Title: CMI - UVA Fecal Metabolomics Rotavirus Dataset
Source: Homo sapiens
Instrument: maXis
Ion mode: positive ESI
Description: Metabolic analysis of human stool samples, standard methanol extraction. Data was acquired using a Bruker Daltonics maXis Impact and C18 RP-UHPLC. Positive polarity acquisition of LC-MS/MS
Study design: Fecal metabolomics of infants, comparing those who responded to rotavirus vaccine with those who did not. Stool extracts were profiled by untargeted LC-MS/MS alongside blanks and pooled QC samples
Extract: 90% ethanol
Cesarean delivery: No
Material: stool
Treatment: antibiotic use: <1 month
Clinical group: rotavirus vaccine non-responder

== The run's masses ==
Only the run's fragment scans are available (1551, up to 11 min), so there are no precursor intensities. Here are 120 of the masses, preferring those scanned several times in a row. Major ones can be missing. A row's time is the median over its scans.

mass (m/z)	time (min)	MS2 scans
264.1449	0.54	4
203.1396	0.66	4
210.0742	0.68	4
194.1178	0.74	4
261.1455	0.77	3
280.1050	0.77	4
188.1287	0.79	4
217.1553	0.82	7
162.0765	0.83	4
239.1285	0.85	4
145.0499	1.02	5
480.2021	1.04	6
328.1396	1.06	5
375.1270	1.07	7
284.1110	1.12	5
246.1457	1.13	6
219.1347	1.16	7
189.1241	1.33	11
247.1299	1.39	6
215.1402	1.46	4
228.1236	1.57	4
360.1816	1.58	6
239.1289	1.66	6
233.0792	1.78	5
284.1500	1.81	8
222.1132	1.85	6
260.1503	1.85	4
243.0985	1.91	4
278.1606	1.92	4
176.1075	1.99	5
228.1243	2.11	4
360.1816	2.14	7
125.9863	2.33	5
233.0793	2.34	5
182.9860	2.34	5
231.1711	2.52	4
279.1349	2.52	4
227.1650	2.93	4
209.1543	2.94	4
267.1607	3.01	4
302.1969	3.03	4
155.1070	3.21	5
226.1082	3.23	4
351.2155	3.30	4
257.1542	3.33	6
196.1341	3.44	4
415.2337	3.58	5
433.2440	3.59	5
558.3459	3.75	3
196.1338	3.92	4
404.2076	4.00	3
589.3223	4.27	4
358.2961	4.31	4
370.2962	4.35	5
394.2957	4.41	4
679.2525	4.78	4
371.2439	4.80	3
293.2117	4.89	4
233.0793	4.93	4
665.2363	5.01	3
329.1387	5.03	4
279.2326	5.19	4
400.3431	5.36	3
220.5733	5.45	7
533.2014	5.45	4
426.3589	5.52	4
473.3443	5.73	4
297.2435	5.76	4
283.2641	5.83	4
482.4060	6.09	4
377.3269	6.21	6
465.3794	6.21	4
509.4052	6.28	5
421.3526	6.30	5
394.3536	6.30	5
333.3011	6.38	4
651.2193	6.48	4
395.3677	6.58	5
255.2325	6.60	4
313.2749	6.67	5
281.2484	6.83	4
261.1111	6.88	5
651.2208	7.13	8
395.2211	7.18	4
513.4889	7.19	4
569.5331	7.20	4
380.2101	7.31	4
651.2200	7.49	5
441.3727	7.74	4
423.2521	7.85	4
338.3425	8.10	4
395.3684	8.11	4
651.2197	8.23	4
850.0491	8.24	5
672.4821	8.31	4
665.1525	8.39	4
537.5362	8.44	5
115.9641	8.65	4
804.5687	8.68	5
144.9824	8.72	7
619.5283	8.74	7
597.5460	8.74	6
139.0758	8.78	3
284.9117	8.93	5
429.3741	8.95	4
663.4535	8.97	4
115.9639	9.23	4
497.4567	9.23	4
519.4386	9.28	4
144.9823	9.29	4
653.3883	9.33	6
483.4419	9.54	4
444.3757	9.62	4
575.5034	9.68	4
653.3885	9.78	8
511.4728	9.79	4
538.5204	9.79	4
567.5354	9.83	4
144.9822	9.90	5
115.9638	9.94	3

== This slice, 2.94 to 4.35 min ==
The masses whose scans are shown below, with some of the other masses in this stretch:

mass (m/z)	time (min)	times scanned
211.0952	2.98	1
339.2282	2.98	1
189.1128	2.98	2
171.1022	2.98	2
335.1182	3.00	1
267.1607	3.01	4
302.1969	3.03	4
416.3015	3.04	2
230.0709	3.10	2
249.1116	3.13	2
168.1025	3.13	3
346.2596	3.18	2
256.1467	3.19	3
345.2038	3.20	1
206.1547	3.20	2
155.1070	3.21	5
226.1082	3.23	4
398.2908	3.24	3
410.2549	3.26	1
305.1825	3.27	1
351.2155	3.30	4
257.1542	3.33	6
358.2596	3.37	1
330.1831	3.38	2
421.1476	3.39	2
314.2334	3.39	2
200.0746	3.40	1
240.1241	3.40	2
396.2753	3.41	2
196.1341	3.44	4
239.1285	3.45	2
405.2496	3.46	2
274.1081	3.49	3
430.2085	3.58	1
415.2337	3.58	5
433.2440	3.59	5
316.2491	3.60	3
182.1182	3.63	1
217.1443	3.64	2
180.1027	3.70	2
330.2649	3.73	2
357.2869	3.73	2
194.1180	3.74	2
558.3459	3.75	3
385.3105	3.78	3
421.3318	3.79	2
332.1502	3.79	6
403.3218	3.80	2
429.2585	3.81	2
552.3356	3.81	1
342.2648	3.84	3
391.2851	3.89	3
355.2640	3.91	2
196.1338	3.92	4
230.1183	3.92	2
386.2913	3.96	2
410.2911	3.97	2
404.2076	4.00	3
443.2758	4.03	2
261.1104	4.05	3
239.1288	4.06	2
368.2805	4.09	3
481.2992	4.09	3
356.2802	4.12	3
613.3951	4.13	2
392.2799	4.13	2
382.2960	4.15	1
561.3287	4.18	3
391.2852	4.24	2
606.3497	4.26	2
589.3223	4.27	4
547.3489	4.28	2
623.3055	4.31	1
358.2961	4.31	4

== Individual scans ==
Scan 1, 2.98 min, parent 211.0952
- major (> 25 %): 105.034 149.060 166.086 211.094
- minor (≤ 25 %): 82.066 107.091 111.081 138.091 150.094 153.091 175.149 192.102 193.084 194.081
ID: Ion formula probably C9H16NaO4+. This scan alone may not settle the call.

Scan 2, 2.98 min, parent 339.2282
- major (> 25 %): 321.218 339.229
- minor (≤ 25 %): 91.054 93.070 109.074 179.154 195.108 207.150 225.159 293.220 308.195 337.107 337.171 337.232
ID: Ion formula probably C18H31N2O4+. (p = 0.57).
Peaks:
  91.054 = C7H7+
  93.070 = C7H9+
  179.154 = C11H19N2+
  207.150 = C12H19N2O+
  225.159 = C12H21N2O2+
  321.218 = C18H29N2O3+
  339.229 = C18H31N2O4+ precursor

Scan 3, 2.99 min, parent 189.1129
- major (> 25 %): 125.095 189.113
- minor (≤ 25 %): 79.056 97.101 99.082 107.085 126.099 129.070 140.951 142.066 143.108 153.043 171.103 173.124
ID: The ion is C9H17O4+.

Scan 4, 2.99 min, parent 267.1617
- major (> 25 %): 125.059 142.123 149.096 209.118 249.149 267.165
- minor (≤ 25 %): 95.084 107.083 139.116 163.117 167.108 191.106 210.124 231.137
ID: Not annotated.

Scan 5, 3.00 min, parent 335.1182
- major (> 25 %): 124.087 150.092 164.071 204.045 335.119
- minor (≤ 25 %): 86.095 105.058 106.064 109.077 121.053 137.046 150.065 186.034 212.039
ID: Likely formula C15H18N4O3S ([M+H]+, ion C15H19N4O3S+). (p = 0.77).
Peaks:
  105.058 = C7H7N+•
  106.064 = C7H8N+
  109.077 = C6H9N2+
  124.087 = C6H10N3+
  137.046 = C5H5N4O+
  150.065 = C7H8N3O+
  150.092 = C9H12NO+
  164.071 = C9H10NO2+
  335.119 = C15H19N4O3S+ precursor

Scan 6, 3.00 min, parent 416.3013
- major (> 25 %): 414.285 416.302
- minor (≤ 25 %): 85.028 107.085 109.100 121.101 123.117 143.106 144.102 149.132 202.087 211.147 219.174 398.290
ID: Ion formula probably C22H42NO6+.

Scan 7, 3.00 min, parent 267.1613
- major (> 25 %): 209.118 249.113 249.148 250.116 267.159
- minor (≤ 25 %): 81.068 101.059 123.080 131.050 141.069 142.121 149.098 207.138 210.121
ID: No annotation.

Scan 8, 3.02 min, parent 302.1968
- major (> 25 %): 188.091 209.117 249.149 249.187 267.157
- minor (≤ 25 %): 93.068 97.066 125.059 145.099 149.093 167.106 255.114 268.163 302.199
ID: The ion is C15H28NO5+.

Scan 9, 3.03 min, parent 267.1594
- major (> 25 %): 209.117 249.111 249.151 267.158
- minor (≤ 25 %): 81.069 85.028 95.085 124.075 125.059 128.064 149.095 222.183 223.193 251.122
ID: Likely formula C15H22O4 ([M+H]+, ion C15H23O4+).

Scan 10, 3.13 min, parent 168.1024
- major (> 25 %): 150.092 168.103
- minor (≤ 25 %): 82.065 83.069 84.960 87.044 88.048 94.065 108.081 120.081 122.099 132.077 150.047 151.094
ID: Likely formula C9H13NO2 ([M+H]+, ion C9H14NO2+). (p = 0.95).
Peaks:
  82.065 = C5H8N+
  87.044 = C4H7O2+
  94.065 = C6H8N+
  120.081 = C8H10N+
  150.092 = C9H12NO+
  168.103 = C9H14NO2+ precursor

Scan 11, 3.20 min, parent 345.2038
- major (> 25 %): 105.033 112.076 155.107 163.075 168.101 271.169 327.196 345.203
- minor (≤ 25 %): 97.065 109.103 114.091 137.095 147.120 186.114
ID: Small ions: 155.107 C9H15O2+, 114.091 C6H12NO+, 112.076 C6H10NO+, 97.065 C6H9O+.

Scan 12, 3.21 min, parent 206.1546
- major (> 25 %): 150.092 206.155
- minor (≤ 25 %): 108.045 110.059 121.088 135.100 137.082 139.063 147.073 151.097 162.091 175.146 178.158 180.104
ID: Likely formula C13H19NO ([M+H]+, ion C13H20NO+). (p = 0.75).
Peaks:
  108.045 = C6H6NO+
  110.059 = C6H8NO+
  121.088 = C8H11N+•
  150.092 = C9H12NO+
  162.091 = C10H12NO+
  206.155 = C13H20NO+ precursor

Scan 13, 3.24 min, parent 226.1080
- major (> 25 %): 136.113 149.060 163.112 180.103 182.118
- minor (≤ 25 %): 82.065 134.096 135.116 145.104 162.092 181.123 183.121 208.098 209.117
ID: Likely formula C11H15NO4 ([M+H]+, ion C11H16NO4+). (p = 0.96).
Peaks:
  82.065 = C5H8N+
  134.096 = C9H12N+
  135.116 = C10H15+
  136.113 = C9H14N+
  149.060 = C9H9O2+
  180.103 = C10H14NO2+
  182.118 = C10H16NO2+
  208.098 = C11H14NO3+

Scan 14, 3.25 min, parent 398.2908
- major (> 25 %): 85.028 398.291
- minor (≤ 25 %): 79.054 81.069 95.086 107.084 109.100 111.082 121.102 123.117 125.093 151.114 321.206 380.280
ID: The ion is C22H40NO5+. (p = 0.96).
Peaks:
  79.054 = C6H7+
  81.069 = C6H9+
  85.028 = C4H5O2+
  95.086 = C7H11+
  109.100 = C8H13+
  123.117 = C9H15+
  321.206 = C19H29O4+
  380.280 = C22H38NO4+
  398.291 = C22H40NO5+ precursor

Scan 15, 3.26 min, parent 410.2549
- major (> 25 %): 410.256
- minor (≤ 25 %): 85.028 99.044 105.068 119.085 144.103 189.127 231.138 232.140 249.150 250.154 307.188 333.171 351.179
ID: Level 3: CAR 15:4;O2 | C22H35NO6 | [M+H]+.
Peaks:
  85.028 = C4H5O2+
  99.044 = C5H7O2+
  119.085 = C9H11+
  144.103 = C7H14NO2+
  189.127 = C13H17O+
  231.138 = C15H19O2+
  410.256 = C22H36NO6+ precursor

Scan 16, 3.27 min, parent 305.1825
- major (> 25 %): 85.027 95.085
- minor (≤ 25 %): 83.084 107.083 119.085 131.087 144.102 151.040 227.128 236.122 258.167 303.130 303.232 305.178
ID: Small ions: 144.102 C7H14NO2+, 119.085 C9H11+, 95.085 C7H11+.

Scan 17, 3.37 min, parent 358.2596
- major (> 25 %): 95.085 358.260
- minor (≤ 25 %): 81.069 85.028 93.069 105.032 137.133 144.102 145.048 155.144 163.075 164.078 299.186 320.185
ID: The ion is C19H36NO5+. (p = 1.00).
Peaks:
  81.069 = C6H9+
  85.028 = C4H5O2+
  93.069 = C7H9+
  95.085 = C7H11+
  137.133 = C10H17+
  144.102 = C7H14NO2+
  155.144 = C10H19O+
  163.075 = C10H11O2+
  299.186 = C16H27O5+
  358.260 = C19H36NO5+ precursor

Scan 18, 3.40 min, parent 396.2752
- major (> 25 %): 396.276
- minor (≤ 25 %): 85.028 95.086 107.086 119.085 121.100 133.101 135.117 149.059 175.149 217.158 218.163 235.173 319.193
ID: acylcarnitine; CAR 15:3;O; C22H37NO5; [M+H]+. The places of the oxygens and of any double bond are not determined.
Peaks:
  85.028 = C4H5O2+
  95.086 = C7H11+
  107.086 = C8H11+
  119.085 = C9H11+
  121.100 = C9H13+
  133.101 = C10H13+
  135.117 = C10H15+
  149.059 = C9H9O2+
  175.149 = C13H19+
  217.158 = C15H21O+
  396.276 = C22H38NO5+ precursor

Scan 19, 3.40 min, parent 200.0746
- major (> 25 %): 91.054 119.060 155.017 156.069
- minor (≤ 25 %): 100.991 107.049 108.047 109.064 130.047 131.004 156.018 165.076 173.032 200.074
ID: The ion is C9H14NO2S+. (p = 0.99).
Peaks:
  91.054 = C7H7+
  107.049 = C7H7O+
  109.064 = C7H9O+
  155.017 = C7H7O2S+
  200.074 = C9H14NO2S+ precursor

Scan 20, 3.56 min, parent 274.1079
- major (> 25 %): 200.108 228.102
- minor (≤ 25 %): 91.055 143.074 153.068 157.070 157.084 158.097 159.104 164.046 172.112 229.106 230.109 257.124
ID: Likely formula C15H15NO4 ([M+H]+, ion C15H16NO4+). (p = 0.83).
Peaks:
  91.055 = C7H7+
  158.097 = C11H12N+
  172.112 = C12H14N+
  228.102 = C14H14NO2+

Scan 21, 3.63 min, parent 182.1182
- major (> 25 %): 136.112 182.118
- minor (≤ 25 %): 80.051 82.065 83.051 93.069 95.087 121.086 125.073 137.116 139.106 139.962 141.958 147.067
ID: The ion is C10H16NO2+. (p = 1.00).
Peaks:
  82.065 = C5H8N+
  93.069 = C7H9+
  136.112 = C9H14N+
  182.118 = C10H16NO2+ precursor

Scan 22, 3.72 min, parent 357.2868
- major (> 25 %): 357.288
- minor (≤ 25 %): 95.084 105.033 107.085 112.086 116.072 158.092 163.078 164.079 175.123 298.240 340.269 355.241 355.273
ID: Ion formula probably C18H37N4O3+.

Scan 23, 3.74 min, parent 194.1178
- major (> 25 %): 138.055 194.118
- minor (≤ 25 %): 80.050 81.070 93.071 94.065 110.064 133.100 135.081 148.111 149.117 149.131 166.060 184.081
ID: Likely formula C11H15NO2 ([M+H]+, ion C11H16NO2+). (p = 0.93).
Candidates for C11H15NO2 [M+H]+, with the chance of each:
  0.09 Butyl 4-aminobenzoate, CCCCOC(=O)c1ccc(N)cc1
  0.04 4-(Butylamino)benzoic acid, CCCCNc1ccc(C(=O)O)cc1
  0.03 Isobutamben, CC(C)COC(=O)c1ccc(N)cc1
  0.84 not listed
Peaks:
  80.050 = C5H6N+
  81.070 = C6H9+
  93.071 = C7H9+
  94.065 = C6H8N+
  135.081 = C9H11O+
  138.055 = C7H8NO2+
  194.118 = C11H16NO2+ precursor

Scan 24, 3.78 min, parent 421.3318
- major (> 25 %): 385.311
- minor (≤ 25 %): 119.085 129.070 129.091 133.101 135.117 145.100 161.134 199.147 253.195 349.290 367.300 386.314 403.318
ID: The ion is C26H45O4+. (p = 1.00).
Peaks:
  119.085 = C9H11+
  129.070 = C10H9+
  129.091 = C7H13O2+
  133.101 = C10H13+
  135.117 = C10H15+
  145.100 = C11H13+
  349.290 = C26H37+
  367.300 = C26H39O+
  385.311 = C26H41O2+

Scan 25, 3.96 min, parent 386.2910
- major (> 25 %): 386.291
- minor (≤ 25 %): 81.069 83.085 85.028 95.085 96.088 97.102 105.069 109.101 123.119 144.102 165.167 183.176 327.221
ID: CAR 14:1;O, C21H39NO5, [M+H]+; acylcarnitine by its class-specific fragments.
Peaks:
  81.069 = C6H9+
  83.085 = C6H11+
  85.028 = C4H5O2+
  95.085 = C7H11+
  97.102 = C7H13+
  105.069 = C8H9+
  109.101 = C8H13+
  144.102 = C7H14NO2+
  386.291 = C21H40NO5+ precursor

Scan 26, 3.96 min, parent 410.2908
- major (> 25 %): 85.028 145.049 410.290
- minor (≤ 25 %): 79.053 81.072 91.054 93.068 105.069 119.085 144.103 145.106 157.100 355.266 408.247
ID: Fragments are those of a acylcarnitine. Mass fits CAR 16:3;O, C23H39NO5, as [M+H]+.
Peaks:
  85.028 = C4H5O2+
  91.054 = C7H7+
  105.069 = C8H9+
  119.085 = C9H11+
  144.103 = C7H14NO2+
  145.049 = C6H9O4+
  410.290 = C23H40NO5+ precursor

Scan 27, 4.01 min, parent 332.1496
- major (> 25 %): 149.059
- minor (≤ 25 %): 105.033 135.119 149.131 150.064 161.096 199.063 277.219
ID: Best structure, with high confidence: Diethylene glycol dibenzoate, O=C(OCCOCCOC(=O)c1ccccc1)c1ccccc1 (C18H18O5, [M+NH4]+). This scan alone may not settle the call. (p = 0.91).
Candidates for C18H18O5 [M+NH4]+, with the chance of each:
  0.91 Diethylene glycol dibenzoate, O=C(OCCOCCOC(=O)c1ccccc1)c1ccccc1
  0.09 not listed
Peaks:
  105.033 = C7H5O+ benzoyl
  149.059 = C9H9O2+ (*CCOC(=O)c1ccccc1)

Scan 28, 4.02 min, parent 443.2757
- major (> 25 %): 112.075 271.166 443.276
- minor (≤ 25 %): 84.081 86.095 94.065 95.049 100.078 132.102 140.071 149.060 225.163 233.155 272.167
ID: Small ions: 140.071 C7H10NO2+, 112.075 C6H10NO+, 94.065 C6H8N+, 84.081 C5H10N+.

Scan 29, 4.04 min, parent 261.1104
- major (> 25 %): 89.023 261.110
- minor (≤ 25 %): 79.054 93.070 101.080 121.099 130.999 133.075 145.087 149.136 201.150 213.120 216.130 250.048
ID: Ion formula probably C13H18NaO4+. (p = 0.57).
Candidates for C13H18O4 [M+Na]+, with the chance of each:
  0.21 2-ethoxyethyl 4-ethoxybenzoate, CCOCCOC(=O)c1ccc(OCC)cc1
  0.79 not listed
Peaks:
  79.054 = C6H7+
  89.023 = C3H5O3+
  93.070 = C7H9+
  261.110 = C13H18NaO4+ precursor

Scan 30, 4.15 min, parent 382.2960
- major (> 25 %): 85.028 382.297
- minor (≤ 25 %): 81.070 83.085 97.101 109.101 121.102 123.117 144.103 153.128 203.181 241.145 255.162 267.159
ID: The ion is C22H40NO4+. (p = 1.00).
Peaks:
  81.070 = C6H9+
  83.085 = C6H11+
  85.028 = C4H5O2+
  97.101 = C7H13+
  109.101 = C8H13+
  121.102 = C9H13+
  123.117 = C9H15+
  144.103 = C7H14NO2+
  153.128 = C10H17O+
  267.159 = C15H23O4+
  382.297 = C22H40NO4+ precursor

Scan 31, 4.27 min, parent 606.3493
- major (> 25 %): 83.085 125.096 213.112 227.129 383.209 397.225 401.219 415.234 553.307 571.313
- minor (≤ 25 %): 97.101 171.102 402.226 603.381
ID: The ion is C29H52NO12+. (p = 0.98).
Peaks:
  83.085 = C6H11+
  97.101 = C7H13+
  125.096 = C8H13O+
  171.102 = C9H15O3+
  213.112 = C11H17O4+
  227.129 = C12H19O4+
  402.226 = C20H34O8+•
  415.234 = C21H35O8+
  571.313 = C29H47O11+

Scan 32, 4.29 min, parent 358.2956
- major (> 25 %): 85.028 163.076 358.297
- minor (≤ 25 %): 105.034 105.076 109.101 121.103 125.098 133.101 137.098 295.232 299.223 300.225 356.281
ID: The ion is C20H40NO4+. (p = 1.00). Class: Fatty Acyls.
Peaks:
  85.028 = C4H5O2+
  105.034 = C7H5O+
  109.101 = C8H13+
  133.101 = C10H13+
  163.076 = C10H11O2+
  358.297 = C20H40NO4+ precursor

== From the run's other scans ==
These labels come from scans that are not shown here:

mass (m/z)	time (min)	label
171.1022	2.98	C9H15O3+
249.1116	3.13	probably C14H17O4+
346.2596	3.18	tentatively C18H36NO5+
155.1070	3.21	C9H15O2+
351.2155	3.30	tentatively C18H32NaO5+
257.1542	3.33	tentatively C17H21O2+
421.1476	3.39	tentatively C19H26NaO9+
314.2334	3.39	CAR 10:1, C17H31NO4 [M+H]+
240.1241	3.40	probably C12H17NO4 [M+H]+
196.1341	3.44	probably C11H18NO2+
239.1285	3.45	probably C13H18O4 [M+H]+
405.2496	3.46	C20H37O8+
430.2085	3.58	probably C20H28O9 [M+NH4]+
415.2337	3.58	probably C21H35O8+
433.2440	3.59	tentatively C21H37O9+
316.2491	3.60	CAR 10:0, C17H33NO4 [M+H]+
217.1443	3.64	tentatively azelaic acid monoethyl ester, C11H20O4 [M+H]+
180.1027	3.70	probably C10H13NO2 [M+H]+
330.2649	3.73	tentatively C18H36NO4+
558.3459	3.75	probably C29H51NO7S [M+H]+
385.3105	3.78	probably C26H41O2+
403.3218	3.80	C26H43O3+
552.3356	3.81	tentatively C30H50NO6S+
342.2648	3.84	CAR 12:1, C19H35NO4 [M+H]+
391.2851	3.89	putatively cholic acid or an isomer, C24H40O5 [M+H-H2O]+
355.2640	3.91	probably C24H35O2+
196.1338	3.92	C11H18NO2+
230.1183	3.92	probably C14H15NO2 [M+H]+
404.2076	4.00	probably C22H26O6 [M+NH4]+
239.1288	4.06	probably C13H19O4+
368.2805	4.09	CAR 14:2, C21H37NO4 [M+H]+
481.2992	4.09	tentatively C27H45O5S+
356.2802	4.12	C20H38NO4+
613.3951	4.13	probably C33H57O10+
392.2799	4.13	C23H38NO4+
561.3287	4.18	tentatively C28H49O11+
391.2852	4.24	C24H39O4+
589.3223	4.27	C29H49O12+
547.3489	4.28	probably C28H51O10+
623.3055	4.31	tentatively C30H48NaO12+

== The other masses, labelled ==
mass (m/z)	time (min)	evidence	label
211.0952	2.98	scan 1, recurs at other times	tentatively C9H16NaO4+ (perhaps background, or a peak's tail)
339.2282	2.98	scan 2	tentatively C18H31N2O4+
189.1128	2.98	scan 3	probably C9H17O4+
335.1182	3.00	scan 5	probably C15H18N4O3S [M+H]+
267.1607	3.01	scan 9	probably C15H22O4 [M+H]+
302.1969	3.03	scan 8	probably C15H28NO5+
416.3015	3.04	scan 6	tentatively C22H42NO6+
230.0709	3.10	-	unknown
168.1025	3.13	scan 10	probably C9H13NO2 [M+H]+
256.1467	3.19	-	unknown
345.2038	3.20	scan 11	unknown
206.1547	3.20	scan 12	probably C13H19NO [M+H]+
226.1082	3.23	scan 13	probably C11H15NO4 [M+H]+
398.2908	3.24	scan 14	C22H40NO5+
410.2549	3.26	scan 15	CAR 15:4;O2, C22H35NO6 [M+H]+
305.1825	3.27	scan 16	unknown
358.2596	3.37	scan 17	C19H36NO5+
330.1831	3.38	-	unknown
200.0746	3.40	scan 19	C9H14NO2S+
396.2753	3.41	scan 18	CAR 15:3;O, C22H37NO5 [M+H]+
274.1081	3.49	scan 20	probably C15H15NO4 [M+H]+
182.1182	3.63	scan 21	C10H16NO2+
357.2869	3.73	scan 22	tentatively C18H37N4O3+
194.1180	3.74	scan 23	probably C11H15NO2 [M+H]+
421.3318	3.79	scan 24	C26H45O4+
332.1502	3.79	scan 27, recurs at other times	likely Diethylene glycol dibenzoate, C18H18O5 [M+NH4]+, usually a lab contaminant (perhaps background, or a peak's tail)
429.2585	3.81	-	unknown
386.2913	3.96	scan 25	CAR 14:1;O, C21H39NO5 [M+H]+
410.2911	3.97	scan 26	CAR 16:3;O, C23H39NO5 [M+H]+
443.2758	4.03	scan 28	unknown
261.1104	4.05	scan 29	tentatively C13H18NaO4+
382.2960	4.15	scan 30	C22H40NO4+
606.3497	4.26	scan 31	C29H52NO12+
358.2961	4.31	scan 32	C20H40NO4+